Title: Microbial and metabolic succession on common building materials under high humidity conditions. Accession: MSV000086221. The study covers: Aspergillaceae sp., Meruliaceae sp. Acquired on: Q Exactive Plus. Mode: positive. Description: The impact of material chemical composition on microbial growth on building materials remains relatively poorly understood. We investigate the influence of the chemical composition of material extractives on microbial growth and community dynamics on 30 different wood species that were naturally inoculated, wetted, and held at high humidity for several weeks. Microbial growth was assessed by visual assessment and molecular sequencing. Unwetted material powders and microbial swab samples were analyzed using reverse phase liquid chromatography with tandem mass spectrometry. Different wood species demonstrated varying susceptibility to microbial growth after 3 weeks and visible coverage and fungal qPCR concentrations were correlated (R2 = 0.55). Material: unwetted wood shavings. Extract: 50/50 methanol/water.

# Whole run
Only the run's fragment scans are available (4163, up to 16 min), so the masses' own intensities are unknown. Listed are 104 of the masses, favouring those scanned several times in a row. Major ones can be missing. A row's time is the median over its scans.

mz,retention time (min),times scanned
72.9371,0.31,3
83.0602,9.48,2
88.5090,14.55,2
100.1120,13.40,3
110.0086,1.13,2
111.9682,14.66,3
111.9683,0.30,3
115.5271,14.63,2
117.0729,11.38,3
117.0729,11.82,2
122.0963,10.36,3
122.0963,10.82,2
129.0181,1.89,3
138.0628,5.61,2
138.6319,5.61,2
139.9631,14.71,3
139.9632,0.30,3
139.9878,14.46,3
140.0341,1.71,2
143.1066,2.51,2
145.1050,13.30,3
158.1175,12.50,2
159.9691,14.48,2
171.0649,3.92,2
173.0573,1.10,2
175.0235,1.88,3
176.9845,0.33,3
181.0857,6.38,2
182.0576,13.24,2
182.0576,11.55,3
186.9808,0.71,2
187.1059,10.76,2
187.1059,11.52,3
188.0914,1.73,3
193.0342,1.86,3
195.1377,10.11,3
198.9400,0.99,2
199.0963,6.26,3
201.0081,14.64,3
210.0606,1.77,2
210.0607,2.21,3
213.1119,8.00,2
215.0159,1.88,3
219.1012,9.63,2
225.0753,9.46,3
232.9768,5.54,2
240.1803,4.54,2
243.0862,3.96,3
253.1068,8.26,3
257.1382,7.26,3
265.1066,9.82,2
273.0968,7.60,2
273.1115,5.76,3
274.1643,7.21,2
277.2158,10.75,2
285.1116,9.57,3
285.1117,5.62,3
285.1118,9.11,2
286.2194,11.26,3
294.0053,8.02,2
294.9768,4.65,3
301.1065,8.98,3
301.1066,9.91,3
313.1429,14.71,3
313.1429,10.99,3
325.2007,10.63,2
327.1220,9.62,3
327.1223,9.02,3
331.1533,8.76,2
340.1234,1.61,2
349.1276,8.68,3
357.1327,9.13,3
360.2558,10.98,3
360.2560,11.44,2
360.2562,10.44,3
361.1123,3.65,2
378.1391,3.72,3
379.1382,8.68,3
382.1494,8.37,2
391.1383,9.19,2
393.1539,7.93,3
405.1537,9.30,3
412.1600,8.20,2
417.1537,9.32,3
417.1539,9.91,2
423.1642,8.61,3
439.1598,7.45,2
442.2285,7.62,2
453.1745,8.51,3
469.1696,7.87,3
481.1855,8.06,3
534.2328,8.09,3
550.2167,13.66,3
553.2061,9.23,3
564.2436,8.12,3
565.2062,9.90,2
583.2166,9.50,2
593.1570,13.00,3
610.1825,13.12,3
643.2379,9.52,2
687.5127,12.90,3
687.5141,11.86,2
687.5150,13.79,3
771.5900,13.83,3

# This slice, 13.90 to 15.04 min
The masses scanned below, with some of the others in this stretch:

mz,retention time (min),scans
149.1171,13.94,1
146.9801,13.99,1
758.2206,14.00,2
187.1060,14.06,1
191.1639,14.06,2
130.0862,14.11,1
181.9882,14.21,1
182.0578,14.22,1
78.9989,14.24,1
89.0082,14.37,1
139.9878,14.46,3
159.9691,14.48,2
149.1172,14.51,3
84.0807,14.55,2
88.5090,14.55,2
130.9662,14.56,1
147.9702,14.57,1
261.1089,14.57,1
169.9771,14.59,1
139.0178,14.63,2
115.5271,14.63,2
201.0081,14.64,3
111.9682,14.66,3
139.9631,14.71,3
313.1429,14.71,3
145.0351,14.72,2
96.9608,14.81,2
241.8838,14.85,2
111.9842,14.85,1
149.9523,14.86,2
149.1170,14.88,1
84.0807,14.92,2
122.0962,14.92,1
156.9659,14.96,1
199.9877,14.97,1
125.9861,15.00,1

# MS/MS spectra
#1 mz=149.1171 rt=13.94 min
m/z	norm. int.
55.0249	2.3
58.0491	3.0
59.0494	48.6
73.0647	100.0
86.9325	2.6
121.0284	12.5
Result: C7H17O3+; most likely C7H16O3 as [M+H]+. No structure assigned.
Chance of each structure for C7H16O3 [M+H]+:
1-(1-methoxypropan-2-yloxy)propan-2-ol, COCC(C)OCC(C)O: 0.21
2-(2-methoxypropoxy)propan-1-ol, COC(C)COC(C)CO: 0.03
other: 0.76
Fragment ions:
m/z 59.0494 C3H7O+
m/z 73.0647 C4H9O+

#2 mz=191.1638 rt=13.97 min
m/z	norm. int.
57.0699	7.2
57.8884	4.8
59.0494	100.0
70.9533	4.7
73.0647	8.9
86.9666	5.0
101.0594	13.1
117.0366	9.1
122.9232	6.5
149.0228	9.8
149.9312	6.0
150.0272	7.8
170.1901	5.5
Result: C10H23O3+; most likely C10H22O3 as [M+H]+. No structure assigned.
Chance of each structure for C10H22O3 [M+H]+:
1-(1-butoxypropan-2-yloxy)propan-2-ol, CCCCOCC(C)OCC(C)O: 0.17
3-(3-butoxypropoxy)propan-1-ol, CCCCOCCCOCCCO (in silico): 0.03
other: 0.80
Fragment ions:
m/z 57.0699 C4H9+
m/z 59.0494 C3H7O+
m/z 73.0647 C4H9O+
m/z 101.0594 C5H9O2+

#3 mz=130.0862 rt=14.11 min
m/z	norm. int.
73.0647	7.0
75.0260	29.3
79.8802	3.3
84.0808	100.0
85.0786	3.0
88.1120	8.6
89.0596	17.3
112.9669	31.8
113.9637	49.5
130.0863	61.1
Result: C6H12NO2+; most likely C6H11NO2 as [M+H]+. No structure assigned.
Chance of each structure for C6H11NO2 [M+H]+:
Pipecolic acid, O=C(O)C1CCCCN1: 0.11
cycloleucine, NC1(C(=O)O)CCCC1: 0.04
other: 0.85
Fragment ions:
m/z 73.0647 C4H9O+
m/z 84.0808 C5H10N+
m/z 89.0596 C4H9O2+
m/z 130.0863 C6H12NO2+ precursor

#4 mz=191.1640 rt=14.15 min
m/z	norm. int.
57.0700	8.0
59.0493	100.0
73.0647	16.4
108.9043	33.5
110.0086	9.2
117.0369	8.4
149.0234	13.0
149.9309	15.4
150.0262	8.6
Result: C10H23O3+; most likely C10H22O3 as [M+H]+. No structure assigned.
Chance of each structure for C10H22O3 [M+H]+:
1-(1-butoxypropan-2-yloxy)propan-2-ol, CCCCOCC(C)OCC(C)O: 0.17
3-(3-butoxypropoxy)propan-1-ol, CCCCOCCCOCCCO (in silico): 0.03
other: 0.80
Fragment ions:
m/z 57.0700 C4H9+
m/z 59.0493 C3H7O+
m/z 73.0647 C4H9O+

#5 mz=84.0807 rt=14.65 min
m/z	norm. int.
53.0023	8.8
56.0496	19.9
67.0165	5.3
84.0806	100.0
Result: The ion is C5H10N+.
Chance of each structure for C5H9N [M+H]+:
Pentanenitrile, CCCCC#N: 0.08
2-Methylbutyronitrile, CCC(C)C#N: 0.04
1-methyl-1-azaspiro[2.2]pentane, CN1CC12CC2: 0.03
other: 0.85
Fragment ions:
m/z 56.0496 C3H6N+
m/z 84.0806 C5H10N+ precursor

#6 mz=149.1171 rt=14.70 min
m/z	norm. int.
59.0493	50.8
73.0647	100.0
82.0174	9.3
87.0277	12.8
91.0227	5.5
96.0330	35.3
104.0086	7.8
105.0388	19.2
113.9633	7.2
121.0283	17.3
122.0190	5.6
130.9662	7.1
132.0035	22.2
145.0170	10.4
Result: C7H17O3+; most likely C7H16O3 as [M+H]+. No structure assigned.
Chance of each structure for C7H16O3 [M+H]+:
1-(1-methoxypropan-2-yloxy)propan-2-ol, COCC(C)OCC(C)O: 0.08
2-(2-methoxypropoxy)propan-1-ol, COC(C)COC(C)CO: 0.03
1-(2-methoxypropoxy)propan-2-ol, COC(C)COCC(C)O: 0.03
other: 0.86
Fragment ions:
m/z 59.0493 C3H7O+
m/z 73.0647 C4H9O+

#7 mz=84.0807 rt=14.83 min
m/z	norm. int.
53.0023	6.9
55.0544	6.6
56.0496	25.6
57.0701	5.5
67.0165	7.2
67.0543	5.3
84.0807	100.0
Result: The ion is C5H10N+.
Chance of each structure:
Isovaleramide, CC(C)CC(N)=O as [M+H-H2O]+: 0.13
1,2,3,6-Tetrahydropyridine, C1=CCNCC1 as [M+H]+: 0.04
N-Butylformamide, CCCCNC=O as [M+H-H2O]+: 0.03
other: 0.80
Fragment ions:
m/z 55.0544 C4H7+
m/z 56.0496 C3H6N+
m/z 57.0701 C4H9+
m/z 67.0543 C5H7+
m/z 84.0807 C5H10N+ precursor

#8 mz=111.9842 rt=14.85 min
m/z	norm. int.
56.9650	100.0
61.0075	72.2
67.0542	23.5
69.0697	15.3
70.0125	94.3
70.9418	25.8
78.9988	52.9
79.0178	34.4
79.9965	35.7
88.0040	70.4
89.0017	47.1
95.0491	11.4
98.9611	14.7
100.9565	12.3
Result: No annotation.

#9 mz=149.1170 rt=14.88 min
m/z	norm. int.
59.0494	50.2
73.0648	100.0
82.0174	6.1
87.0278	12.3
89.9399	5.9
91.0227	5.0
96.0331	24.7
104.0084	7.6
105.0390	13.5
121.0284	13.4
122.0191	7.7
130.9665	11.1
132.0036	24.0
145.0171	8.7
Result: C7H17O3+; most likely C7H16O3 as [M+H]+. No structure assigned.
Chance of each structure for C7H16O3 [M+H]+:
1-(1-methoxypropan-2-yloxy)propan-2-ol, COCC(C)OCC(C)O: 0.08
2-(2-methoxypropoxy)propan-1-ol, COC(C)COC(C)CO: 0.03
1-(2-methoxypropoxy)propan-2-ol, COC(C)COCC(C)O: 0.03
other: 0.86
Fragment ions:
m/z 59.0494 C3H7O+
m/z 73.0648 C4H9O+

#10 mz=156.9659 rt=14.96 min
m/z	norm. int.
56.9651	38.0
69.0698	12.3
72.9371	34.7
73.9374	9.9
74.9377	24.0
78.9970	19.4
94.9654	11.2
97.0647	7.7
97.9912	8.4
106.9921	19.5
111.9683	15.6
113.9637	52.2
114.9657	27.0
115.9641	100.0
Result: Unknown.

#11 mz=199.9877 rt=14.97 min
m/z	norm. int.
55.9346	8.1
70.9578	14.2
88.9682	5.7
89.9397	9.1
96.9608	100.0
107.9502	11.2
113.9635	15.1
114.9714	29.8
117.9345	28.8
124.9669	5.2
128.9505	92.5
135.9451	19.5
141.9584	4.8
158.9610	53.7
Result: Reads as inorganic or metal-containing ion.

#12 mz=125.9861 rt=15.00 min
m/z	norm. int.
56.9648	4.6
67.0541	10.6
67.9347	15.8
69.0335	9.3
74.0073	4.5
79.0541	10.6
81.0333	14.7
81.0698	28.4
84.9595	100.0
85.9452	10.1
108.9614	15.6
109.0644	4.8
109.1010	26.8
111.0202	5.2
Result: Unassigned.

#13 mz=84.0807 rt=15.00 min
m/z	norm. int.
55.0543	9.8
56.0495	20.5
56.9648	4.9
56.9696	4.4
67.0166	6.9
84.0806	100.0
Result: C5H10N+; most likely C5H9N as [M+H]+. No structure assigned.
Chance of each structure for C5H9N [M+H]+:
Pentanenitrile, CCCCC#N: 0.38
2-methyl-1-azabicyclo[1.1.1]pentane, CC1C2CN1C2: 0.15
1-methyl-1-azaspiro[2.2]pentane, CN1CC12CC2: 0.09
other: 0.38
Fragment ions:
m/z 55.0543 C4H7+
m/z 56.0495 C3H6N+
m/z 84.0806 C5H10N+ precursor

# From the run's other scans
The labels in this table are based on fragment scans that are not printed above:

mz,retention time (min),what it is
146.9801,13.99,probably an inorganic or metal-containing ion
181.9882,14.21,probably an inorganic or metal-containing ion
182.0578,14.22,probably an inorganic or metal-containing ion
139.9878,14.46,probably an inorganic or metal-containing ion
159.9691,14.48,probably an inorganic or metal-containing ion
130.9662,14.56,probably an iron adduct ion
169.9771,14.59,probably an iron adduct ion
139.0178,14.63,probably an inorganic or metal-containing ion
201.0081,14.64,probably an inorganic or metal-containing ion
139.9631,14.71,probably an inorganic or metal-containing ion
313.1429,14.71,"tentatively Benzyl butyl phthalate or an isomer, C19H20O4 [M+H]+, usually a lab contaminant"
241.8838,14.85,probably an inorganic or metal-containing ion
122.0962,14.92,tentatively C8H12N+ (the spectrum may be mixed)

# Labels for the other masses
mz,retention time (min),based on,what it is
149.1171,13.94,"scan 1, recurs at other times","probably C7H16O3 [M+H]+ (perhaps background, or a peak's tail)"
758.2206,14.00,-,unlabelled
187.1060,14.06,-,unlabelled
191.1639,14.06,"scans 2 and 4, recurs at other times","probably C10H22O3 [M+H]+ (perhaps background, or a peak's tail)"
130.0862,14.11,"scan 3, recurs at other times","probably C6H11NO2 [M+H]+ (perhaps background, or a peak's tail)"
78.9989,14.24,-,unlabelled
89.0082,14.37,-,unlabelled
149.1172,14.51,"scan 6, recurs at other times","probably C7H16O3 [M+H]+ (perhaps background, or a peak's tail)"
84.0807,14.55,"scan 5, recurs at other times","C5H10N+ (perhaps background, or a peak's tail)"
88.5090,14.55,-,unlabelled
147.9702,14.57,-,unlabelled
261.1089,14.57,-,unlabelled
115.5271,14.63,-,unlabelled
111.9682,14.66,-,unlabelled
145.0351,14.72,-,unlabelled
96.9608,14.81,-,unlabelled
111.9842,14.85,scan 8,unlabelled
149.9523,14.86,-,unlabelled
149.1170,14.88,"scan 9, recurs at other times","probably C7H16O3 [M+H]+ (perhaps background, or a peak's tail)"
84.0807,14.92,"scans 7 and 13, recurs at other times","probably C5H9N [M+H]+ (perhaps background, or a peak's tail)"
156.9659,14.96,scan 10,unlabelled
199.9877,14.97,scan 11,probably an inorganic or metal-containing ion
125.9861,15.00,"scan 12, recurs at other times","unlabelled (perhaps background, or a peak's tail)"